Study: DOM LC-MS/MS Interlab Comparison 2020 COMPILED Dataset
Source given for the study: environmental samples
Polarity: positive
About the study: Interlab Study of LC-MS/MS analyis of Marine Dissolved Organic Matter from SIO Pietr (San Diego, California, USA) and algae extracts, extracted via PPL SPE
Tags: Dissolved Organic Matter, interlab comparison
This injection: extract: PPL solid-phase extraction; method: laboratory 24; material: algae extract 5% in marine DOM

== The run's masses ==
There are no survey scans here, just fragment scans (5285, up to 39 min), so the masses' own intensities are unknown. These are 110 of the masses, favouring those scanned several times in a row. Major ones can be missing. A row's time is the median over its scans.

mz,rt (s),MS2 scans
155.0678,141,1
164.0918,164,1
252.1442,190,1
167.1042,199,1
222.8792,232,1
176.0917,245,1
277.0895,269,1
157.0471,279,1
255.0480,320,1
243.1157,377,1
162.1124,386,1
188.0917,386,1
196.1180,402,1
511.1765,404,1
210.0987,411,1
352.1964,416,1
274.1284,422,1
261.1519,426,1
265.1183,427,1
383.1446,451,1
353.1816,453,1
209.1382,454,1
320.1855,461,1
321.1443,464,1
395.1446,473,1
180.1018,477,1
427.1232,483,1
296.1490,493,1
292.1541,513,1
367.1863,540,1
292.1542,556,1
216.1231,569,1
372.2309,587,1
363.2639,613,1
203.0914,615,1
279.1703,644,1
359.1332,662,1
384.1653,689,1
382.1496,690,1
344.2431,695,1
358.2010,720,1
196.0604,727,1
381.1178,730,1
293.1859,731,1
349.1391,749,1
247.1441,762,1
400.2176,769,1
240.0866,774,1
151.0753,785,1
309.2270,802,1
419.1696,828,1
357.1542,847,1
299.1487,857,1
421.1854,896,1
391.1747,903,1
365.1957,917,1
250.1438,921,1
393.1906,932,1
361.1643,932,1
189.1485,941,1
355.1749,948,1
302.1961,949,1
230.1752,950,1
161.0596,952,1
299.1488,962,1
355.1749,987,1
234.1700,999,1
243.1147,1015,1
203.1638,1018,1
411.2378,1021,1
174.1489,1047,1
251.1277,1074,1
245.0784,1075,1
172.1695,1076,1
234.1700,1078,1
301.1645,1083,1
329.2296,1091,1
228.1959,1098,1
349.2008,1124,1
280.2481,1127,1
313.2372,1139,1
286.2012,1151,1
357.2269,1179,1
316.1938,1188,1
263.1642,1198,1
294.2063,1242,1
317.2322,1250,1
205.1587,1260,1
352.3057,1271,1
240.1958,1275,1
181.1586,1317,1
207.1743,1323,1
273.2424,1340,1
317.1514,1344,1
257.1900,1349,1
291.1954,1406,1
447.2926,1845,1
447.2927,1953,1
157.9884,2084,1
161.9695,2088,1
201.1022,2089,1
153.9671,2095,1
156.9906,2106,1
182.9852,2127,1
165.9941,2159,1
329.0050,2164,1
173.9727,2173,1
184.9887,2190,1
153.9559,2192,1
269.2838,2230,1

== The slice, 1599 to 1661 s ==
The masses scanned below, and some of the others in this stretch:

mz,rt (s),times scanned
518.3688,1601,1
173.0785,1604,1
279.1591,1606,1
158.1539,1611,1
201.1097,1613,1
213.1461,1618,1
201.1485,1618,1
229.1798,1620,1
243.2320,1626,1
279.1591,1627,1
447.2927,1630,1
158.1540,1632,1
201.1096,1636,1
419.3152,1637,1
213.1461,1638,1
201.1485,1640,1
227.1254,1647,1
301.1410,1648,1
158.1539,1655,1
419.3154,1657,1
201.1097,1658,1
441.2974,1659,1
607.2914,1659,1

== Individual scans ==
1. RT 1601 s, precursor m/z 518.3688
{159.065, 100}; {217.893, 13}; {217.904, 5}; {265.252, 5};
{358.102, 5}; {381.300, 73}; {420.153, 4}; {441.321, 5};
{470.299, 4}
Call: Tentatively 2,3-diacetyloxypropyl 9-acetyloxyoctadecanoate, CCCCCCCCCC(CCCCCCCC(=O)OCC(COC(C)=O)OC(C)=O)OC(C)=O or a related isomer (C27H48O8, [M+NH4]+).
Fragment ions: 441.321: C25H45O6+ loss of C2H7NO2 | 381.300: C23H41O4+ | 265.252: C18H33O+ | 159.065: C7H11O4+

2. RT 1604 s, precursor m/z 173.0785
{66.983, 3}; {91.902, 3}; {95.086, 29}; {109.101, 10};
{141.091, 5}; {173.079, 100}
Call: Unknown.

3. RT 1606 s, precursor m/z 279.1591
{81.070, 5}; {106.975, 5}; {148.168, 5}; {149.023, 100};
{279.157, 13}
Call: Ion C16H23O4+, likely [M+H]+ of C16H22O4; structure open. Class: Benzene and substituted derivatives.
Possible structures for C16H22O4 [M+H]+ (probability): Dibutyl phthalate, CCCCOC(=O)c1ccccc1C(=O)OCCCC, p=0.26 | Diisobutyl phthalate, CC(C)COC(=O)c1ccccc1C(=O)OCC(C)C, p=0.06 | Octyl hydrogen phthalate, CCCCCCCCOC(=O)c1ccccc1C(=O)O, p=0.05 | other, p=0.63
Fragment ions: 279.157: C16H23O4+ precursor | 149.023: C8H5O3+ | 81.070: C6H9+

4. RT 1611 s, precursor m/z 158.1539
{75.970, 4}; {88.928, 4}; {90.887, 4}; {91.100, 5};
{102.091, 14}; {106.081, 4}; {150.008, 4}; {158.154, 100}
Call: Ion C9H20NO+, likely [M+H]+ of C9H19NO; structure open.

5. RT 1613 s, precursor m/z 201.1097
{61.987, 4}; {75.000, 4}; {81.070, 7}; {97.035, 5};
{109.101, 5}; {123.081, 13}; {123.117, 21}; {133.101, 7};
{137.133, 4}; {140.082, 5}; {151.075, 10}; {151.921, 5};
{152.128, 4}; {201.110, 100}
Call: Unassigned.

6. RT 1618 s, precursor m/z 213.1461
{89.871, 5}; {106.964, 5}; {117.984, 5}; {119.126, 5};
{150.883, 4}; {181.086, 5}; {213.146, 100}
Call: The ion is C10H22NaO3+. This ion alone may not settle the call.

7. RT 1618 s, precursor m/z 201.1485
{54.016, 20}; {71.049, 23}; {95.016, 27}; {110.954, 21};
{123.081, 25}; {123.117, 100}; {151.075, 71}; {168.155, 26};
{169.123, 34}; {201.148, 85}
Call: Ion formula probably C11H21O3+.
Fragment ions: 201.148: C11H21O3+ precursor | 169.123: C10H17O2+ loss of CH4O | 123.117: C9H15+ loss of C2H6O3 | 123.081: C8H11O+ | 71.049: C4H7O+

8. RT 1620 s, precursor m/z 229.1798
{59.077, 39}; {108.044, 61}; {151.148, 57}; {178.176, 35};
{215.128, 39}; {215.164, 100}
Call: Ion formula probably C13H25O3+.

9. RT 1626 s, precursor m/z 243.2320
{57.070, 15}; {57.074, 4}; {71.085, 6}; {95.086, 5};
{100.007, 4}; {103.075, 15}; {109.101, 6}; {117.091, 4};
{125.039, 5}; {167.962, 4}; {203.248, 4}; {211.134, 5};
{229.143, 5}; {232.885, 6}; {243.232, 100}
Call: Ion C15H31O2+, likely [M+H]+ of C15H30O2; structure open. Class: Fatty Acyls.
Possible structures for C15H30O2 [M+H]+ (probability): Methyl tetradecanoate, CCCCCCCCCCCCCC(=O)OC, p=0.07 | Pentadecanoic acid, CCCCCCCCCCCCCCC(=O)O, p=0.07 | other, p=0.86
Fragment ions: 243.232: C15H31O2+ precursor | 117.091: C6H13O2+ | 109.101: C8H13+ | 103.075: C5H11O2+ | 95.086: C7H11+ | 71.085: C5H11+ | 57.070: C4H9+

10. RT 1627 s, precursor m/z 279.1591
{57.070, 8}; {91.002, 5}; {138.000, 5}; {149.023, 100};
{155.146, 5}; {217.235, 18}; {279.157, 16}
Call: Ion C16H23O4+, likely [M+H]+ of C16H22O4; structure open. Class: Benzene and substituted derivatives.
Fragment ions: 279.157: C16H23O4+ precursor | 149.023: C8H5O3+ | 91.002: C2H3O4+ | 57.070: C4H9+

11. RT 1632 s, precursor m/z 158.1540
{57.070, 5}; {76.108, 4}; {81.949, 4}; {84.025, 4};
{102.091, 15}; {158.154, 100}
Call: Ion C9H20NO+, likely [M+H]+ of C9H19NO; structure open.
Possible structures for C9H19NO [M+H]+ (probability): N,N-dibutylformamide, CCCCN(C=O)CCCC, p=0.28 | N-tert-butyl-2,2-dimethylpropanamide, CC(C)(C)NC(=O)C(C)(C)C, p=0.04 | other, p=0.68
Fragment ions: 158.154: C9H20NO+ precursor | 102.091: C5H12NO+ loss of C4H8 | 57.070: C4H9+

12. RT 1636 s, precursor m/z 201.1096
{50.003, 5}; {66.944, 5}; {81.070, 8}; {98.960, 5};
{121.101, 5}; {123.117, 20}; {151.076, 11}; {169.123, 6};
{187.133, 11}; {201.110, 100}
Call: Ion formula probably C8H18NaO4+. This spectrum alone may not be enough to confirm it.

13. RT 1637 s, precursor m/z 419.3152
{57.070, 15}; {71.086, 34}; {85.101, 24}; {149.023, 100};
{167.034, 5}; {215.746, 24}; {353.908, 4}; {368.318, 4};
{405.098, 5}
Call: Formula candidates: C26H43O4+, score 0.75. If right, neutral C26H42O4, [M+H]+. Under C26H43O4+: assigned product ions: 167.034 C8H7O4+, 149.023 C8H5O3+, 85.101 C6H13+, 71.086 C5H11+, 57.070 C4H9+.

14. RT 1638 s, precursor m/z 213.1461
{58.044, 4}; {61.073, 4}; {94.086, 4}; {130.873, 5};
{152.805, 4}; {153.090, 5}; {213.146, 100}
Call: The ion is C10H22NaO3+. This ion alone may not settle the call.

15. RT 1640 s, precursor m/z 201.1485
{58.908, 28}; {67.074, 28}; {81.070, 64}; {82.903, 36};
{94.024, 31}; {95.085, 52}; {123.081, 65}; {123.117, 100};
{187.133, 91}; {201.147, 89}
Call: Ion C11H21O3+, likely [M+H]+ of C11H20O3; structure open.
Fragment ions: 201.147: C11H21O3+ precursor | 187.133: C10H19O3+ loss of CH2 | 123.117: C9H15+ loss of C2H6O3 | 123.081: C8H11O+ | 95.085: C7H11+ | 81.070: C6H9+

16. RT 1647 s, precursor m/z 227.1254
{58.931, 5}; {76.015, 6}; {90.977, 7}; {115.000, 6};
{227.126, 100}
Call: Ion formula probably C10H20NaO4+.

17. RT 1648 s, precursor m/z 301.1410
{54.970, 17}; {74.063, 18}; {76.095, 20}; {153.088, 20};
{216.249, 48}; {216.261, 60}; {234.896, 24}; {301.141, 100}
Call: Ion formula probably C16H22NaO4+. This ion alone may not settle the call.

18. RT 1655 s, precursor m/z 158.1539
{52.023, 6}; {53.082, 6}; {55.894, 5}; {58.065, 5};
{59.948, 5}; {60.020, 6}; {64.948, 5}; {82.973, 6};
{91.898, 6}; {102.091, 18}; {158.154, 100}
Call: Ion C9H20NO+, likely [M+H]+ of C9H19NO; structure open.

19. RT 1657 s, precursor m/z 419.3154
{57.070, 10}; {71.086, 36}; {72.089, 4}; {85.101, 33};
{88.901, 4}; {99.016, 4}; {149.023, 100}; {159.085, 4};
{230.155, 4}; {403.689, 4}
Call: Formula candidates: C26H43O4+, score 0.78. If right, neutral C26H42O4, [M+H]+. Under C26H43O4+: assigned product ions: 149.023 C8H5O3+, 85.101 C6H13+, 71.086 C5H11+, 57.070 C4H9+.

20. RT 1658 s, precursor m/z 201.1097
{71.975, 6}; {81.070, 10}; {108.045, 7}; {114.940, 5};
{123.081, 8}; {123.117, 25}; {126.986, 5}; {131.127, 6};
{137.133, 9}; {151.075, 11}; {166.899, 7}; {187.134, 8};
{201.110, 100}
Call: Ion formula probably C8H18NaO4+. This spectrum alone may not be enough to confirm it.

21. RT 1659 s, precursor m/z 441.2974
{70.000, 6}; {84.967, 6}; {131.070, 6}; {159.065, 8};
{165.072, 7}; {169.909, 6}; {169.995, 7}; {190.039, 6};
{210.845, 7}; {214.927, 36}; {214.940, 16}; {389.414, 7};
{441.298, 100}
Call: The ion is C26H42NaO4+. This ion alone may not settle the call.

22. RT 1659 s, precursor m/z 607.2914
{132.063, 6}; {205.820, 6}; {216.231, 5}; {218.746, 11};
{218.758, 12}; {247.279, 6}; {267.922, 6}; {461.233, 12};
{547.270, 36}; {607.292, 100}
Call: Mass differences fit C2H4O2 to 547.270, C6H10O4 to 461.233.

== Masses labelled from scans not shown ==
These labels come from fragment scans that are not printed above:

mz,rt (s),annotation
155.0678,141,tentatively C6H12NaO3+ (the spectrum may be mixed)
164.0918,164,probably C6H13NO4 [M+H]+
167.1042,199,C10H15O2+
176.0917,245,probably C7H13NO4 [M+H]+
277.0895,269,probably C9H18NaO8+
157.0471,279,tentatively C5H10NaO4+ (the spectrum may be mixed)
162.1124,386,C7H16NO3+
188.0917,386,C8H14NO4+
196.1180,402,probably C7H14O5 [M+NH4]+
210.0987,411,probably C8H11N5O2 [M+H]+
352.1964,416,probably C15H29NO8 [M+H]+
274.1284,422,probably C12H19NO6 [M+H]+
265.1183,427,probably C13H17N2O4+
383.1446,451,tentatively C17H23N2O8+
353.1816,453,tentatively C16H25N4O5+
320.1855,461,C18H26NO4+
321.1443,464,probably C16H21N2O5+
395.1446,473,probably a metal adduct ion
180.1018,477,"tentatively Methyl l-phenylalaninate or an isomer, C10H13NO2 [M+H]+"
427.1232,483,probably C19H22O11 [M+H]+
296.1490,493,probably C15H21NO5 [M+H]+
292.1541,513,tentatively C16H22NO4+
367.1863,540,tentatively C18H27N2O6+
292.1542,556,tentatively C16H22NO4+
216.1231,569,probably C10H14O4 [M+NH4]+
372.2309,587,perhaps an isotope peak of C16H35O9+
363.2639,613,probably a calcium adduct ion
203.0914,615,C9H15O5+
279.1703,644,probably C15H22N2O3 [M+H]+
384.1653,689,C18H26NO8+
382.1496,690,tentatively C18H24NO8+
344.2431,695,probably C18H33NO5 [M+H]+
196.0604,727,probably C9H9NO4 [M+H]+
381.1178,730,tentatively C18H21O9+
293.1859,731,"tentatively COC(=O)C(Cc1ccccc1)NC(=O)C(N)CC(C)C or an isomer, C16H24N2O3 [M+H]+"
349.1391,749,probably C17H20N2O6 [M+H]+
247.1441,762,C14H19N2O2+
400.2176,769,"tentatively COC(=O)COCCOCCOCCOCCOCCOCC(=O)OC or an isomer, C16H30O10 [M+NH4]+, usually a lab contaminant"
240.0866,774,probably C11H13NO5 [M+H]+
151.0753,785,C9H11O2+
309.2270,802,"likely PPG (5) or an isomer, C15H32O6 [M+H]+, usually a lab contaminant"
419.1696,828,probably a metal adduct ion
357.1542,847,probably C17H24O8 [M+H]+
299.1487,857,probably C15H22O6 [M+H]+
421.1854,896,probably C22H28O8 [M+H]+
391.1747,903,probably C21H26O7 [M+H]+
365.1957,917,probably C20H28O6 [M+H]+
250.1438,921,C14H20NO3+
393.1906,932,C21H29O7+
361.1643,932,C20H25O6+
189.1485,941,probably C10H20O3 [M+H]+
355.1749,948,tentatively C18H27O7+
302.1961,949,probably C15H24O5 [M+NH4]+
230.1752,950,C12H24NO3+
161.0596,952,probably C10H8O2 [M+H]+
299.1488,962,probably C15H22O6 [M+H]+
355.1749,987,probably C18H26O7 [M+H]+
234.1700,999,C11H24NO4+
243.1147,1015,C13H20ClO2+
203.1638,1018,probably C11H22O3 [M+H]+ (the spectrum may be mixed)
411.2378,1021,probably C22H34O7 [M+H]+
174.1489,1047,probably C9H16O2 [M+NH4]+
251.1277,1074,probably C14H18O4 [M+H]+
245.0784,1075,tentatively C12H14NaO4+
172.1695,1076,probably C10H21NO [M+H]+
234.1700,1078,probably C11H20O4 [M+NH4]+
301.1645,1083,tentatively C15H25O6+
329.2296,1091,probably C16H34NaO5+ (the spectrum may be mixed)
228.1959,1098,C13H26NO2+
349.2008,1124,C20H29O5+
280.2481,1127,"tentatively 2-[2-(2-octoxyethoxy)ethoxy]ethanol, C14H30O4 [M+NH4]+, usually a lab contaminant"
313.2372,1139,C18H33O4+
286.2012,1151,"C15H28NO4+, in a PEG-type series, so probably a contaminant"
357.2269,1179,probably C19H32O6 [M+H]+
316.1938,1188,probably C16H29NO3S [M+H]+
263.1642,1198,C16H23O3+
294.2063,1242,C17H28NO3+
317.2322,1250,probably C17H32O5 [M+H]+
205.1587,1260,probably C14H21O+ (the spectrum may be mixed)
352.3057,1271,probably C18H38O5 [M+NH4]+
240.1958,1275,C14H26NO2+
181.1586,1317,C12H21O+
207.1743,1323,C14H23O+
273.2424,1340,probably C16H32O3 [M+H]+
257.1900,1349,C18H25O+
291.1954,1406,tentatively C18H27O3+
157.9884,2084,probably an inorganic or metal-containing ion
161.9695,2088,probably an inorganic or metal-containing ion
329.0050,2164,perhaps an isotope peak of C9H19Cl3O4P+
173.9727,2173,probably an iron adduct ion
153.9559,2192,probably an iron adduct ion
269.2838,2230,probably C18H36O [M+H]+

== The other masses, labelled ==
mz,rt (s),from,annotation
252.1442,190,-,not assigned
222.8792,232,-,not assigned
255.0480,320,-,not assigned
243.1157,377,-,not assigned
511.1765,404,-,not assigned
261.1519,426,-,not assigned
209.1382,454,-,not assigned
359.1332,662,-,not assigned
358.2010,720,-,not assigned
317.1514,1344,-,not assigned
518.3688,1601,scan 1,"tentatively 2,3-diacetyloxypropyl 9-acetyloxyoctadecanoate or an isomer, C27H48O8 [M+NH4]+"
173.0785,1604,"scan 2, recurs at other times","not assigned (perhaps background, or a peak's tail)"
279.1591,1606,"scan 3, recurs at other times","probably C16H22O4 [M+H]+ (perhaps background, or a peak's tail)"
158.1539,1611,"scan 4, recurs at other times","probably C9H19NO [M+H]+ (perhaps background, or a peak's tail)"
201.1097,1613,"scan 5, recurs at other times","not assigned (perhaps background, or a peak's tail)"
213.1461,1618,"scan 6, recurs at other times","probably C10H22NaO3+ (perhaps background, or a peak's tail)"
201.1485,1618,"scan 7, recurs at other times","tentatively C11H21O3+ (perhaps background, or a peak's tail)"
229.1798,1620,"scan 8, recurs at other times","tentatively C13H25O3+ (perhaps background, or a peak's tail)"
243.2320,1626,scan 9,probably C15H30O2 [M+H]+
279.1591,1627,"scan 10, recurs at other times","probably C16H22O4 [M+H]+ (perhaps background, or a peak's tail)"
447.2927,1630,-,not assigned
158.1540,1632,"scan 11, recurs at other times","probably C9H19NO [M+H]+ (perhaps background, or a peak's tail)"
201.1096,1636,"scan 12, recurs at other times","tentatively C8H18NaO4+ (perhaps background, or a peak's tail)"
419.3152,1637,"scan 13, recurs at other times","not assigned (perhaps background, or a peak's tail)"
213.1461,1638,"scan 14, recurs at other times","probably C10H22NaO3+ (perhaps background, or a peak's tail)"
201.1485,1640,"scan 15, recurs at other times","probably C11H20O3 [M+H]+ (perhaps background, or a peak's tail)"
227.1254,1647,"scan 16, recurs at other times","tentatively C10H20NaO4+ (perhaps background, or a peak's tail)"
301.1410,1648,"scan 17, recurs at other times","tentatively C16H22NaO4+ (perhaps background, or a peak's tail)"
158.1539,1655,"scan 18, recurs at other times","probably C9H19NO [M+H]+ (perhaps background, or a peak's tail)"
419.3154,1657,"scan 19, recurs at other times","not assigned (perhaps background, or a peak's tail)"
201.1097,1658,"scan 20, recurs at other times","tentatively C8H18NaO4+ (perhaps background, or a peak's tail)"
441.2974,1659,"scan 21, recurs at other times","probably C26H42NaO4+ (perhaps background, or a peak's tail)"
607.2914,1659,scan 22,not assigned
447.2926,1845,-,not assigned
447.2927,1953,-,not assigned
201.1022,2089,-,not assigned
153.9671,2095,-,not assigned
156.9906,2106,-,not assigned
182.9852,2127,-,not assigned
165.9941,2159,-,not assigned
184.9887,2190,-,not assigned